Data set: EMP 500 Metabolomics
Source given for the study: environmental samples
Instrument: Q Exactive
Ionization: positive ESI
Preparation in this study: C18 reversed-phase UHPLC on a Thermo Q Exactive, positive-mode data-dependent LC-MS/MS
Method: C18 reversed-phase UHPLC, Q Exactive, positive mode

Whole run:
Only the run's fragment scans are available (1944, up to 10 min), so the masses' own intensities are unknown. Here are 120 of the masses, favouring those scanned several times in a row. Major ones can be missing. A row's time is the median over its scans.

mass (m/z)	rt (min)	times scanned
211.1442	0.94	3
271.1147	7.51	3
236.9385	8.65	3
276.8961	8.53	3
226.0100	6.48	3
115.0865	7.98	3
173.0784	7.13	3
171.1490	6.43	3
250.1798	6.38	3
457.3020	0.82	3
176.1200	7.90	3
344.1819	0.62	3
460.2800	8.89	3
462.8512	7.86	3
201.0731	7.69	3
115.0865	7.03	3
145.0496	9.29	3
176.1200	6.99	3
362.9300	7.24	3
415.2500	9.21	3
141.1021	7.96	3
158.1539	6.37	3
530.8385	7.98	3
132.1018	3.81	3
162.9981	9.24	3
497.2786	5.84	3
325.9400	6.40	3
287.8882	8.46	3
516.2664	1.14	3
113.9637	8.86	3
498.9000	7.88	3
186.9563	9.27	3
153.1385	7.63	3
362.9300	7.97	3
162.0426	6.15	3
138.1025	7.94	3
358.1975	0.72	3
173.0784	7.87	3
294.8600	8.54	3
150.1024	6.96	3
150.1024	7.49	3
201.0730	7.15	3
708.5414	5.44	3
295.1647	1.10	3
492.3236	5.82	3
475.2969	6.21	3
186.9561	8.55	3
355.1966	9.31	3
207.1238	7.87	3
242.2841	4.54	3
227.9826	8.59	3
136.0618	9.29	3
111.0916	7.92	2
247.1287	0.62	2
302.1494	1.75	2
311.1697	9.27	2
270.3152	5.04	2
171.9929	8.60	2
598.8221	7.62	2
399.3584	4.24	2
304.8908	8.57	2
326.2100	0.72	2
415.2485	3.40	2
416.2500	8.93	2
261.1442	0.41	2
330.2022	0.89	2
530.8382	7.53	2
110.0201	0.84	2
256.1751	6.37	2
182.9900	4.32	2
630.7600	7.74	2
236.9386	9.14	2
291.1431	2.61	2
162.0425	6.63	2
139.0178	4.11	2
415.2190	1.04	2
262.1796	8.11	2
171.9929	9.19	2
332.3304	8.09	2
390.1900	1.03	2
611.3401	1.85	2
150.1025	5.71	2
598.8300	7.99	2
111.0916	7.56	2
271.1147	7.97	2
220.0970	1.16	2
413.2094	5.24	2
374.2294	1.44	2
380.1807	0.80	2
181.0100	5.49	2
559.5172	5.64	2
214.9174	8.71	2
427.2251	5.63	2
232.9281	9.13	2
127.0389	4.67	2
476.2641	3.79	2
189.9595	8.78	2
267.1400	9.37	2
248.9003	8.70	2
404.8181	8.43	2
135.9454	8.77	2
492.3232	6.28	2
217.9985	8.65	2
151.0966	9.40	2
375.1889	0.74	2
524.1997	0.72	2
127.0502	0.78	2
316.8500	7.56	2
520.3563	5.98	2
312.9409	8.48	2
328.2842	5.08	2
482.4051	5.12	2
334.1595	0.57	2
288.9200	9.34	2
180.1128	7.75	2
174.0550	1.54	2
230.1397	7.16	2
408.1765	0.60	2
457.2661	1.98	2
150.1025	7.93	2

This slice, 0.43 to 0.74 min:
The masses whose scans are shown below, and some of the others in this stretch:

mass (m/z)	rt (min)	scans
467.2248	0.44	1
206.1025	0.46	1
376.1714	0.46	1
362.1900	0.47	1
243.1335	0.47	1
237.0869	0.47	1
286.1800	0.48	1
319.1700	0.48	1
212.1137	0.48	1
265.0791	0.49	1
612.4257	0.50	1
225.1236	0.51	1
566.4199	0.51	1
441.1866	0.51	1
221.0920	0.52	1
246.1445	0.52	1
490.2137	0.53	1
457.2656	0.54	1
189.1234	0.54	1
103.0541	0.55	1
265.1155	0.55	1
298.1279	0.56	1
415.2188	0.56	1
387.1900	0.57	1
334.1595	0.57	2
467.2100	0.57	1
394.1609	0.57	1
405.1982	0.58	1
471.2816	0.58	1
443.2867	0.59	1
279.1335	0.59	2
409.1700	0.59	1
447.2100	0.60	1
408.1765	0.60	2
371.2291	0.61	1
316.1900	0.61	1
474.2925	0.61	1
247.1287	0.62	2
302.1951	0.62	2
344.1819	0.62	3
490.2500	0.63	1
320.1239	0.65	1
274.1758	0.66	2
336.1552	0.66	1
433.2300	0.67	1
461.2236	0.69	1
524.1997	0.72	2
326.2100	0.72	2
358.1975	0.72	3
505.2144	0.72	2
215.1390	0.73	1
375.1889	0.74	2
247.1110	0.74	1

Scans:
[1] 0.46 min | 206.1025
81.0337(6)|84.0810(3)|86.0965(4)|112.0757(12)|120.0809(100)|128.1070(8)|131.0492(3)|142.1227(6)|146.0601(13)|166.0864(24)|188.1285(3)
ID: Ion formula probably C9H12N5O+. This scan alone may not settle the call. Confidence 0.73.
Chance of each structure for C9H11N5O [M+H]+:
0.27 9-(tetrahydrofuryl)adenine, Nc1ncnc2c1ncn2C1CCCO1
0.73 none of these
Fragment ions:
m/z 112.0757 C6H10NO+ (C3H2N4 lost)
m/z 81.0337 C5H5O+ (C4H7N5 lost)

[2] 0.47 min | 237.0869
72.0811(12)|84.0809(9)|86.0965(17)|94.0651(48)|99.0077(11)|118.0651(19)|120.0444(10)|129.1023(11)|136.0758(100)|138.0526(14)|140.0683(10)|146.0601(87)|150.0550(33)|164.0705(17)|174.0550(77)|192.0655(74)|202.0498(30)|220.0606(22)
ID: Neutral formula C11H12N2O4 ([M+H]+); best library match Formylkynurenine, SMILES NC(CC(=O)c1ccccc1NC=O)C(=O)O. Compound class: Organic oxygen compounds > Organooxygen compounds.
Fragment ions:
m/z 220.0606 C11H10NO4+ (NH3 lost)
m/z 202.0498 C11H8NO3+ (H2O + NH3 lost)
m/z 192.0655 C10H10NO3+ (CH3NO lost)
m/z 174.0550 C10H8NO2+ (CH5NO2 lost)
m/z 164.0705 C9H10NO2+ (piece *CC(=O)c1ccccc1NC=O)
m/z 150.0550 C8H8NO2+ (piece *C(=O)c1ccccc1NC=O)
m/z 146.0601 C9H8NO+ (C2H5NO3 lost)
m/z 136.0758 C8H10NO+ (C3H3NO3 lost)
m/z 120.0444 C7H6NO+ (piece *c1ccccc1NC=O)
m/z 118.0651 C8H8N+ (C3H5NO4 lost)
m/z 99.0077 C4H3O3+ (C7H10N2O lost)
m/z 94.0651 C6H8N+ (C5H5NO4 lost)
m/z 84.0809 C5H10N+ (C6H3NO4 lost)

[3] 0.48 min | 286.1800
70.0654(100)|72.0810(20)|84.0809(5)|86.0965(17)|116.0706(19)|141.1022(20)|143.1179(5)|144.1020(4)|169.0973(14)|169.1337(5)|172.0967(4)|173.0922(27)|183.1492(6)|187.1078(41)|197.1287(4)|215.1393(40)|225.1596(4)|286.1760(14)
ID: Ion formula probably C18H24NO2+. This spectrum alone may not be enough to confirm it. Confidence 0.62.
Fragment ions:
m/z 116.0706 C5H10NO2+ (C13H14 lost)
m/z 86.0965 C5H12N+
m/z 84.0809 C5H10N+
m/z 72.0810 C4H10N+
m/z 70.0654 C4H8N+

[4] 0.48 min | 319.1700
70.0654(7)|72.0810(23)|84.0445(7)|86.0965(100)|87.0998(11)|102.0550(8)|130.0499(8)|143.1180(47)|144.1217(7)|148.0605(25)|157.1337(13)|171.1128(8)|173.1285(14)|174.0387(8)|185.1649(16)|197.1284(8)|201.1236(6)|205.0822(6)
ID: Likely formula C13H23N3O6 ([M+H]+, ion C13H24N3O6+). The selected precursor is its M+1 isotope peak. Confidence 0.81.

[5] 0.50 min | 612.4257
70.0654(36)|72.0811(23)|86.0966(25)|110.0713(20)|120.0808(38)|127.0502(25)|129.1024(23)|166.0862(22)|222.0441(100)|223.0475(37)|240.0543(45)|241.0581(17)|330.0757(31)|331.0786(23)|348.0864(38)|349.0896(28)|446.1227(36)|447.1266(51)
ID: Fragments with one fitting formula: 129.1024 C6H13N2O+, 127.0502 C5H7N2O2+, 120.0808 C8H10N+, 110.0713 C5H8N3+, 86.0966 C5H12N+, 72.0811 C4H10N+, 70.0654 C4H8N+. Often a marker: 120.0808 (phenylalanine immonium), 110.0713 (histidine immonium), 86.0966 (leucine or isoleucine immonium); isomers are possible.

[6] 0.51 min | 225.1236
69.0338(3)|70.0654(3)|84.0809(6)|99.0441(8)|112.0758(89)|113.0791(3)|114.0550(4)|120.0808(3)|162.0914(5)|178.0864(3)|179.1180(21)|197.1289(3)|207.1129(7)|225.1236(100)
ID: Ion formula C11H17N2O3+; adduct and structure open. Confidence 1.00.
Fragment ions:
m/z 225.1236 C11H17N2O3+ precursor
m/z 207.1129 C11H15N2O2+ (H2O lost)
m/z 179.1180 C10H15N2O+ (CH2O2 lost)
m/z 162.0914 C10H12NO+ (CH5NO2 lost)
m/z 114.0550 C5H8NO2+ (C6H9NO lost)
m/z 112.0758 C6H10NO+ (C5H7NO2 lost)
m/z 99.0441 C5H7O2+ (C6H10N2O lost)
m/z 84.0809 C5H10N+ (C6H7NO3 lost)

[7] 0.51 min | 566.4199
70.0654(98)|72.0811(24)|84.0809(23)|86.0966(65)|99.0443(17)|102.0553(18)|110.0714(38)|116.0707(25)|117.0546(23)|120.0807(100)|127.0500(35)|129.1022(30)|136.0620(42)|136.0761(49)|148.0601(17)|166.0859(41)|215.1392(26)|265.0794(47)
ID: Fragments with one fitting formula: 136.0761 C8H10NO+, 136.0620 C5H6N5+, 129.1022 C6H13N2O+, 127.0500 C5H7N2O2+, 120.0807 C8H10N+, 117.0546 C5H9O3+, 116.0707 C5H10NO2+, 110.0714 C5H8N3+, 102.0553 C4H8NO2+, 99.0443 C5H7O2+, 86.0966 C5H12N+, 84.0809 C5H10N+, 72.0811 C4H10N+, 70.0654 C4H8N+. Often a marker: 136.0761 (tyrosine immonium), 136.0620 (protonated adenine), 120.0807 (phenylalanine immonium); isomers are possible.

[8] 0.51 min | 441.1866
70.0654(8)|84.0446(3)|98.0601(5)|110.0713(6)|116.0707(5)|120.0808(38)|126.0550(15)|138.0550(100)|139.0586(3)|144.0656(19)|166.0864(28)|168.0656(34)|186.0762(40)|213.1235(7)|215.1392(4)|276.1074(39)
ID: Likely formula C20H28N2O9 ([M+H]+, ion C20H29N2O9+). Confidence 0.98.
Fragment ions:
m/z 276.1074 C11H18NO7+ (C9H11NO2 lost)
m/z 213.1235 C10H17N2O3+
m/z 186.0762 C8H12NO4+
m/z 168.0656 C8H10NO3+
m/z 166.0864 C9H12NO2+
m/z 144.0656 C6H10NO3+
m/z 138.0550 C7H8NO2+
m/z 126.0550 C6H8NO2+
m/z 120.0808 C8H10N+
m/z 116.0707 C5H10NO2+
m/z 98.0601 C5H8NO+
m/z 70.0654 C4H8N+

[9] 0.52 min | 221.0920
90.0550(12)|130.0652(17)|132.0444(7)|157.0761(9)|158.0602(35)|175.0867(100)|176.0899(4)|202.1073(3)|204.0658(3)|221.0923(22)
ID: Ion formula C11H13N2O3+; adduct and structure open. Confidence 1.00. Class: Indoles and derivatives. Possibly formed in the source.
Fragment ions:
m/z 221.0923 C11H13N2O3+ precursor
m/z 175.0867 C10H11N2O+ (CH2O2 lost)
m/z 158.0602 C10H8NO+ (CH5NO2 lost)
m/z 157.0761 C10H9N2+ (CH2O2 + H2O lost)
m/z 132.0444 C8H6NO+ (C3H7NO2 lost)
m/z 130.0652 C9H8N+ (C2H5NO3 lost)
m/z 90.0550 C3H8NO2+ (C8H5NO lost)

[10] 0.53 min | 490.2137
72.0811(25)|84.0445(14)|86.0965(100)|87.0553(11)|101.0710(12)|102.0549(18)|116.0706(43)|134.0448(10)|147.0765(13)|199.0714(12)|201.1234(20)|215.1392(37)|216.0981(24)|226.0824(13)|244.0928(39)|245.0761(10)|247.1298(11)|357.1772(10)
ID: Ranked ion formulas (unconfirmed): C19H32N5O10+ 0.14. Fragments with one fitting formula: 147.0765 C5H11N2O3+, 116.0706 C5H10NO2+, 102.0549 C4H8NO2+, 101.0710 C4H9N2O+, 87.0553 C3H7N2O+, 86.0965 C5H12N+, 84.0445 C4H6NO+, 72.0811 C4H10N+. Often a marker: 86.0965 (leucine or isoleucine immonium); isomers are possible.

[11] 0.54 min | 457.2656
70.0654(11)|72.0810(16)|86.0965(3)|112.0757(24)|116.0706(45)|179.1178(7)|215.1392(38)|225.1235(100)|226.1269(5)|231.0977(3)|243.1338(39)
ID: Ion formula C21H37N4O7+; adduct and structure open. Confidence 0.96.
Fragment ions:
m/z 243.1338 C11H19N2O4+
m/z 225.1235 C11H17N2O3+
m/z 215.1392 C10H19N2O3+
m/z 179.1178 C10H15N2O+
m/z 116.0706 C5H10NO2+
m/z 112.0757 C6H10NO+
m/z 72.0810 C4H10N+
m/z 70.0654 C4H8N+

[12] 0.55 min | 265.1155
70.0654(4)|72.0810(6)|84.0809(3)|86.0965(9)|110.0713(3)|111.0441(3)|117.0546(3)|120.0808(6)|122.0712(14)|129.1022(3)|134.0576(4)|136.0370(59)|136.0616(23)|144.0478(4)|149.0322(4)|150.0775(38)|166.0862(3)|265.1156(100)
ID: Ion formula probably C11H18N2NaO4+. Another ion of the same compound would help confirm this. Confidence 0.89.
Fragment ions:
m/z 265.1156 C11H18N2NaO4+ precursor
m/z 166.0862 C9H12NO2+ (C2H6NNaO2 lost)
m/z 149.0322 C5H6N2NaO2+ (C6H12O2 lost)
m/z 136.0370 C5H7NNaO2+ (C6H11NO2 lost)
m/z 134.0576 C6H9NNaO+ (C5H9NO3 lost)
m/z 129.1022 C6H13N2O+ (C5H5NaO3 lost)
m/z 120.0808 C8H10N+ (C3H8NNaO4 lost)
m/z 117.0546 C5H9O3+ (C6H9N2NaO lost)
m/z 111.0441 C6H7O2+ (C5H11N2NaO2 lost)
m/z 86.0965 C5H12N+ (C6H6NNaO4 lost)
m/z 84.0809 C5H10N+ (C6H8NNaO4 lost)
m/z 72.0810 C4H10N+ (C7H8NNaO4 lost)
m/z 70.0654 C4H8N+ (C7H10NNaO4 lost)

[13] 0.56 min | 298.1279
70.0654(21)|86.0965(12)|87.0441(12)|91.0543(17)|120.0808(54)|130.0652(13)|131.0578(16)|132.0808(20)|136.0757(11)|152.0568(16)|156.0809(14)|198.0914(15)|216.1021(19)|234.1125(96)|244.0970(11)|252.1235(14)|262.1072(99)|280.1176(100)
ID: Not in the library, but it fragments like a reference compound (O=CC(NC(Cc1ccccc1)C(=O)O)C(O)C(O)C(O)CO) offset by -30.0106 = -CH2O. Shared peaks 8, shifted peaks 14. Ion C14H20NO6+, neutral C14H19NO6. The formula is firmer than the structure.
Fragment ions:
m/z 280.1176 C14H18NO5+ (H2O lost)
m/z 262.1072 C14H16NO4+ (2 H2O lost)
m/z 252.1235 C13H18NO4+ (CH2O2 lost)
m/z 244.0970 C14H14NO3+ (3 H2O lost)
m/z 234.1125 C13H16NO3+ (CH2O2 + H2O lost)
m/z 216.1021 C13H14NO2+
m/z 198.0914 C13H12NO+
m/z 156.0809 C11H10N+
m/z 136.0757 C8H10NO+ (C6H10O5 lost)
m/z 132.0808 C9H10N+ (C5H10O6 lost)
m/z 130.0652 C9H8N+ (C5H12O6 lost)
m/z 120.0808 C8H10N+ (C6H10O6 lost)
m/z 91.0543 C7H7+
m/z 87.0441 C4H7O2+

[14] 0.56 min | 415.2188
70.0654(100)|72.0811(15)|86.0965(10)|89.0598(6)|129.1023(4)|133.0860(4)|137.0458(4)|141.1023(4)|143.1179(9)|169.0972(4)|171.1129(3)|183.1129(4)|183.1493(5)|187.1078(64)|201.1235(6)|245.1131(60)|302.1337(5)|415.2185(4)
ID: Likely formula C18H30N4O7 ([M+H]+, ion C18H31N4O7+). Confidence 0.99. Class: Polypeptides.
Fragment ions:
m/z 415.2185 C18H31N4O7+ precursor
m/z 302.1337 C12H20N3O6+ (C6H11NO lost)
m/z 245.1131 C10H17N2O5+ (C8H14N2O2 lost)
m/z 201.1235 C9H17N2O3+
m/z 187.1078 C8H15N2O3+
m/z 183.1493 C10H19N2O+
m/z 169.0972 C8H13N2O2+
m/z 143.1179 C7H15N2O+
m/z 137.0458 C5H5N4O+
m/z 89.0598 C4H9O2+
m/z 86.0965 C5H12N+
m/z 72.0811 C4H10N+
m/z 70.0654 C4H8N+

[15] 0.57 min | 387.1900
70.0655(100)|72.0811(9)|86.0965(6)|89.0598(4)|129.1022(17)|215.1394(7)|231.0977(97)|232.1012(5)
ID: Likely formula C16H26N4O7 ([M+H]+, ion C16H27N4O7+). Confidence 0.98. Class: Peptidomimetics.
Fragment ions:
m/z 231.0977 C9H15N2O5+ (C7H12N2O2 lost)
m/z 215.1394 C10H19N2O3+ (C6H8N2O4 lost)
m/z 129.1022 C6H13N2O+
m/z 89.0598 C4H9O2+
m/z 86.0965 C5H12N+
m/z 72.0811 C4H10N+
m/z 70.0655 C4H8N+

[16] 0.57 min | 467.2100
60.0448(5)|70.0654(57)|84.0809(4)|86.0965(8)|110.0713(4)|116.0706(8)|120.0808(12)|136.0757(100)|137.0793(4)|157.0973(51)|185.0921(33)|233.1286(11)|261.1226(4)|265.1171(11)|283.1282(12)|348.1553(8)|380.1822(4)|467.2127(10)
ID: Ranked ion formulas (unconfirmed): C22H29F2N4O5+ 0.09; C16H31N6O10+ 0.09. Fragments with one fitting formula: 157.0973 C7H13N2O2+, 136.0757 C8H10NO+, 120.0808 C8H10N+, 116.0706 C5H10NO2+, 86.0965 C5H12N+, 70.0654 C4H8N+. Often a marker: 136.0757 (tyrosine immonium), 70.0654 (proline immonium); isomers are possible.

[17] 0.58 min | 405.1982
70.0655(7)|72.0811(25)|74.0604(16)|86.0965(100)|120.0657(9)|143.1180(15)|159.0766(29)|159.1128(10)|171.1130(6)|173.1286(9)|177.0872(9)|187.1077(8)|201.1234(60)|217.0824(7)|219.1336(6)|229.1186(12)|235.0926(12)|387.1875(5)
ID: Likely formula C16H28N4O8 ([M+H]+, ion C16H29N4O8+). Confidence 0.99. Class: Polypeptides.
Fragment ions:
m/z 387.1875 C16H27N4O7+ (H2O lost)
m/z 235.0926 C8H15N2O6+ (C8H14N2O2 lost)
m/z 229.1186 C10H17N2O4+ (C6H12N2O4 lost)
m/z 219.1336 C9H19N2O4+ (C7H10N2O4 lost)
m/z 217.0824 C8H13N2O5+ (C8H16N2O3 lost)
m/z 201.1234 C9H17N2O3+
m/z 187.1077 C8H15N2O3+
m/z 177.0872 C6H13N2O4+
m/z 173.1286 C8H17N2O2+
m/z 171.1130 C8H15N2O2+
m/z 159.1128 C7H15N2O2+
m/z 159.0766 C6H11N2O3+
m/z 143.1180 C7H15N2O+
m/z 120.0657 C4H10NO3+
m/z 86.0965 C5H12N+
m/z 74.0604 C3H8NO+
m/z 72.0811 C4H10N+
m/z 70.0655 C4H8N+

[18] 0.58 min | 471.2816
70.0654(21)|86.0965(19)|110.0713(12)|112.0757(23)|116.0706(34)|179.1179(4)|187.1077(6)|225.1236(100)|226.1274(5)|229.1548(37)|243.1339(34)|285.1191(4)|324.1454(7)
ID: Likely formula C22H38N4O7 ([M+H]+, ion C22H39N4O7+). Confidence 0.73.
Fragment ions:
m/z 324.1454 C16H22NO6+ (C6H17N3O lost)
m/z 285.1191 C11H17N4O5+ (C11H22O2 lost)
m/z 243.1339 C11H19N2O4+
m/z 229.1548 C11H21N2O3+
m/z 225.1236 C11H17N2O3+
m/z 187.1077 C8H15N2O3+
m/z 179.1179 C10H15N2O+
m/z 116.0706 C5H10NO2+
m/z 112.0757 C6H10NO+
m/z 110.0713 C5H8N3+
m/z 86.0965 C5H12N+
m/z 70.0654 C4H8N+

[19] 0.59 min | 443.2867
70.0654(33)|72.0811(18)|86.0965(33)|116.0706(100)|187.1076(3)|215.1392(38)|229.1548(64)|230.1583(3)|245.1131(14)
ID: Likely formula C21H38N4O6 ([M+H]+, ion C21H39N4O6+). Confidence 0.93.
Fragment ions:
m/z 245.1131 C10H17N2O5+ (C11H22N2O lost)
m/z 229.1548 C11H21N2O3+
m/z 215.1392 C10H19N2O3+
m/z 116.0706 C5H10NO2+
m/z 86.0965 C5H12N+
m/z 72.0811 C4H10N+
m/z 70.0654 C4H8N+

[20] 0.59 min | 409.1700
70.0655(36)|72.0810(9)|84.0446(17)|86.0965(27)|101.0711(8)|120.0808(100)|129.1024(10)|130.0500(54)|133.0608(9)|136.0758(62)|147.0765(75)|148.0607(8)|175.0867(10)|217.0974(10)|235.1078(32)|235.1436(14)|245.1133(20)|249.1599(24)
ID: [M+H]+ of C18H24N4O7; probably Phe-Asp-Gln, NC(=O)CCC(NC(=O)C(CC(=O)O)NC(=O)C(N)Cc1ccccc1)C(=O)O or a near isomer. Confidence 0.70.
Fragment ions:
m/z 249.1599 C14H21N2O2+ (C4H4N2O5 lost)
m/z 245.1133 C10H17N2O5+ (C8H8N2O2 lost)
m/z 235.1436 C13H19N2O2+ (C5H6N2O5 lost)
m/z 235.1078 C12H15N2O3+ (C6H10N2O4 lost)
m/z 217.0974 C12H13N2O2+ (C6H12N2O5 lost)
m/z 175.0867 C10H11N2O+
m/z 148.0607 C5H10NO4+
m/z 147.0765 C5H11N2O3+
m/z 136.0758 C8H10NO+
m/z 133.0608 C4H9N2O3+
m/z 130.0500 C5H8NO3+
m/z 129.1024 C6H13N2O+
m/z 120.0808 C8H10N+
m/z 101.0711 C4H9N2O+
m/z 86.0965 C5H12N+
m/z 84.0446 C4H6NO+
m/z 72.0810 C4H10N+
m/z 70.0655 C4H8N+

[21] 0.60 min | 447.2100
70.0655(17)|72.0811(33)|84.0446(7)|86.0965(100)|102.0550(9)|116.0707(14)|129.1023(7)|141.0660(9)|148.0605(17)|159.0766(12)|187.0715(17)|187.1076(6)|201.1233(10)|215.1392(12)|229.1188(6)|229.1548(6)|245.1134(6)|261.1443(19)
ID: Likely formula C18H30N4O9 ([M+H]+, ion C18H31N4O9+). Confidence 0.90. Class: Polypeptides.
Fragment ions:
m/z 261.1443 C11H21N2O5+ (C7H10N2O4 lost)
m/z 245.1134 C10H17N2O5+
m/z 229.1548 C11H21N2O3+
m/z 229.1188 C10H17N2O4+
m/z 215.1392 C10H19N2O3+
m/z 201.1233 C9H17N2O3+
m/z 187.1076 C8H15N2O3+
m/z 187.0715 C7H11N2O4+
m/z 159.0766 C6H11N2O3+
m/z 148.0605 C5H10NO4+
m/z 141.0660 C6H9N2O2+
m/z 129.1023 C6H13N2O+
m/z 116.0707 C5H10NO2+
m/z 102.0550 C4H8NO2+
m/z 86.0965 C5H12N+
m/z 84.0446 C4H6NO+
m/z 72.0811 C4H10N+
m/z 70.0655 C4H8N+

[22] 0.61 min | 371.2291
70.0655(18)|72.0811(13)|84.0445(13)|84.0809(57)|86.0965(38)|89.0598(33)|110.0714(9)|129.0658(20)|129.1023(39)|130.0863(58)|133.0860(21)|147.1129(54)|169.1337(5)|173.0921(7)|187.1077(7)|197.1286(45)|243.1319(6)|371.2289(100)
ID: Ion formula C17H31N4O5+; adduct and structure open. Confidence 1.00. Class: Polypeptides.
Chance of each structure:
0.21 Pyroglutamylisoleucyllysine, CCC(C)C(NC(=O)C1CCC(=O)N1)C(=O)NC(CCCCN)C(=O)O as [M+H]+
0.07 PyroGlu-Leu-Lys, CC(C)CC(NC(=O)C1CCC(=O)N1)C(=O)NC(CCCCN)C(=O)O as [M+H]+
0.04 glutamylisoleucyllysine, CCC(C)C(NC(=O)C(N)CCC(=O)O)C(=O)NC(CCCCN)C(=O)O as [M+H-H2O]+
0.04 glutamylleucyllysine, CC(C)CC(NC(=O)C(N)CCC(=O)O)C(=O)NC(CCCCN)C(=O)O as [M+H-H2O]+
0.64 none of these
Fragment ions:
m/z 371.2289 C17H31N4O5+ precursor
m/z 197.1286 C10H17N2O2+ (C7H14N2O3 lost)
m/z 187.1077 C8H15N2O3+ (C9H16N2O2 lost)
m/z 173.0921 C7H13N2O3+ (C10H18N2O2 lost)
m/z 169.1337 C9H17N2O+
m/z 147.1129 C6H15N2O2+
m/z 130.0863 C6H12NO2+
m/z 129.1023 C6H13N2O+
m/z 129.0658 C5H9N2O2+
m/z 110.0714 C5H8N3+
m/z 86.0965 C5H12N+
m/z 84.0809 C5H10N+
m/z 84.0445 C4H6NO+
m/z 72.0811 C4H10N+
m/z 70.0655 C4H8N+

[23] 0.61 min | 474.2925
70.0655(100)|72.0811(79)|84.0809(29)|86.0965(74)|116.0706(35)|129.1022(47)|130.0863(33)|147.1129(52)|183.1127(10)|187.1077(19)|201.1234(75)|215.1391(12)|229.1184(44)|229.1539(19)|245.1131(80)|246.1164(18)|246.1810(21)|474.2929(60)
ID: Likely formula C21H39N5O7 ([M+H]+, ion C21H40N5O7+). This scan alone may not settle the call. Confidence 0.80.
Fragment ions:
m/z 474.2929 C21H40N5O7+ precursor
m/z 246.1810 C11H24N3O3+
m/z 245.1131 C10H17N2O5+
m/z 229.1539 C11H21N2O3+
m/z 229.1184 C10H17N2O4+
m/z 215.1391 C10H19N2O3+
m/z 201.1234 C9H17N2O3+
m/z 187.1077 C8H15N2O3+
m/z 183.1127 C9H15N2O2+
m/z 147.1129 C6H15N2O2+
m/z 130.0863 C6H12NO2+
m/z 129.1022 C6H13N2O+
m/z 116.0706 C5H10NO2+
m/z 86.0965 C5H12N+
m/z 84.0809 C5H10N+
m/z 72.0811 C4H10N+
m/z 70.0655 C4H8N+

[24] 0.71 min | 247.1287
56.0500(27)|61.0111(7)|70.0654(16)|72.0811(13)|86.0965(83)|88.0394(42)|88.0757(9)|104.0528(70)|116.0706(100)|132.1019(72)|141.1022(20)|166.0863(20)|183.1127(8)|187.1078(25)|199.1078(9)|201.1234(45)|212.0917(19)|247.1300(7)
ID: Ion formula C10H19N2O5+; adduct and structure open. Confidence 1.00. Class: Carboxylic acids and derivatives.
Fragment ions:
m/z 247.1300 C10H19N2O5+ precursor
m/z 212.0917 C10H14NO4+ (H2O + NH3 lost)
m/z 201.1234 C9H17N2O3+ (CH2O2 lost)
m/z 199.1078 C9H15N2O3+ (CH4O2 lost)
m/z 187.1078 C8H15N2O3+ (C2H4O2 lost)
m/z 183.1127 C9H15N2O2+ (CH2O2 + H2O lost)
m/z 166.0863 C9H12NO2+
m/z 141.1022 C7H13N2O+ (C3H6O4 lost)
m/z 132.1019 C6H14NO2+ (C4H5NO3 lost)
m/z 116.0706 C5H10NO2+ (C5H9NO3 lost)
m/z 88.0757 C4H10NO+ (C6H9NO4 lost)
m/z 88.0394 C3H6NO2+ (C7H13NO3 lost)
m/z 86.0965 C5H12N+ (C5H7NO5 lost)
m/z 72.0811 C4H10N+ (C6H9NO5 lost)
m/z 70.0654 C4H8N+ (C6H11NO5 lost)
m/z 56.0500 C3H6N+ (C7H13NO5 lost)

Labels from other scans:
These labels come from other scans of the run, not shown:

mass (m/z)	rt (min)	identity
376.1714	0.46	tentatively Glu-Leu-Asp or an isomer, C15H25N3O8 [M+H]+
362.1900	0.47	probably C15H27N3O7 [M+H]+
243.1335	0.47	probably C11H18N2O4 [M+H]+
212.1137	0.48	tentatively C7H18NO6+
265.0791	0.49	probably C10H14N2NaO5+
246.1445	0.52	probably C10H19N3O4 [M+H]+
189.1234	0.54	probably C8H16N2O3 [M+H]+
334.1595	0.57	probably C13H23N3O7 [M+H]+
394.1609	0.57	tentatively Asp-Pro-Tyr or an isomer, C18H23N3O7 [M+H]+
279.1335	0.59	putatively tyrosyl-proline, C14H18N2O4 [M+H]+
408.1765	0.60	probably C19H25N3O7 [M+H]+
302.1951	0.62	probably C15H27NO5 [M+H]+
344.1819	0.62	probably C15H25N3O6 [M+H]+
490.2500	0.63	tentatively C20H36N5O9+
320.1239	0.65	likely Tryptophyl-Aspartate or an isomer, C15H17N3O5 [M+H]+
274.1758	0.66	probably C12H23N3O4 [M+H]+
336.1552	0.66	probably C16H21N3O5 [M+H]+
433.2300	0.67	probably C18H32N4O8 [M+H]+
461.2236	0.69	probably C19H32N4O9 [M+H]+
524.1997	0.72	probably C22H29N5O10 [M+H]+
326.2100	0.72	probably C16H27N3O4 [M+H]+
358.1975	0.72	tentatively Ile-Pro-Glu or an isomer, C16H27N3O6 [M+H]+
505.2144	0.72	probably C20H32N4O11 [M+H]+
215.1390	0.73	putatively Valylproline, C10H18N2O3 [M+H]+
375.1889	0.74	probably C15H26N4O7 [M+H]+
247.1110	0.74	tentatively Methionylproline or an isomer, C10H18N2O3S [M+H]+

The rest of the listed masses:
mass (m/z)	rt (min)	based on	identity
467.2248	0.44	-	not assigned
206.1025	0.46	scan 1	tentatively C9H12N5O+
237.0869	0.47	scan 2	putatively Formylkynurenine, C11H12N2O4 [M+H]+
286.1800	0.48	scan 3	tentatively C18H24NO2+
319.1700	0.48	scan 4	perhaps an isotope peak of C13H24N3O6+
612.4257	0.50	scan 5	not assigned
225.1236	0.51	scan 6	C11H17N2O3+
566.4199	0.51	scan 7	not assigned
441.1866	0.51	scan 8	probably C20H28N2O9 [M+H]+
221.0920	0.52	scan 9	C11H13N2O3+
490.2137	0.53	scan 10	not assigned
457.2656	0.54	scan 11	C21H37N4O7+
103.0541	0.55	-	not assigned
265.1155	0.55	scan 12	tentatively C11H18N2NaO4+
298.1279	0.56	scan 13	C14H20NO6+
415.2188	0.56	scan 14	probably C18H30N4O7 [M+H]+
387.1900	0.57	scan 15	probably C16H26N4O7 [M+H]+
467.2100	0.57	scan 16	not assigned
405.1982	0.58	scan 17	probably C16H28N4O8 [M+H]+
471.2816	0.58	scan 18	probably C22H38N4O7 [M+H]+
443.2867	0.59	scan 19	probably C21H38N4O6 [M+H]+
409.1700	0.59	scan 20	likely Phe-Asp-Gln or an isomer, C18H24N4O7 [M+H]+
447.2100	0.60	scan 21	probably C18H30N4O9 [M+H]+
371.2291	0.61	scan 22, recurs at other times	C17H31N4O5+ (perhaps background, or a peak's tail)
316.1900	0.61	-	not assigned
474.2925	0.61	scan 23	probably C21H39N5O7 [M+H]+
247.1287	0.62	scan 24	C10H19N2O5+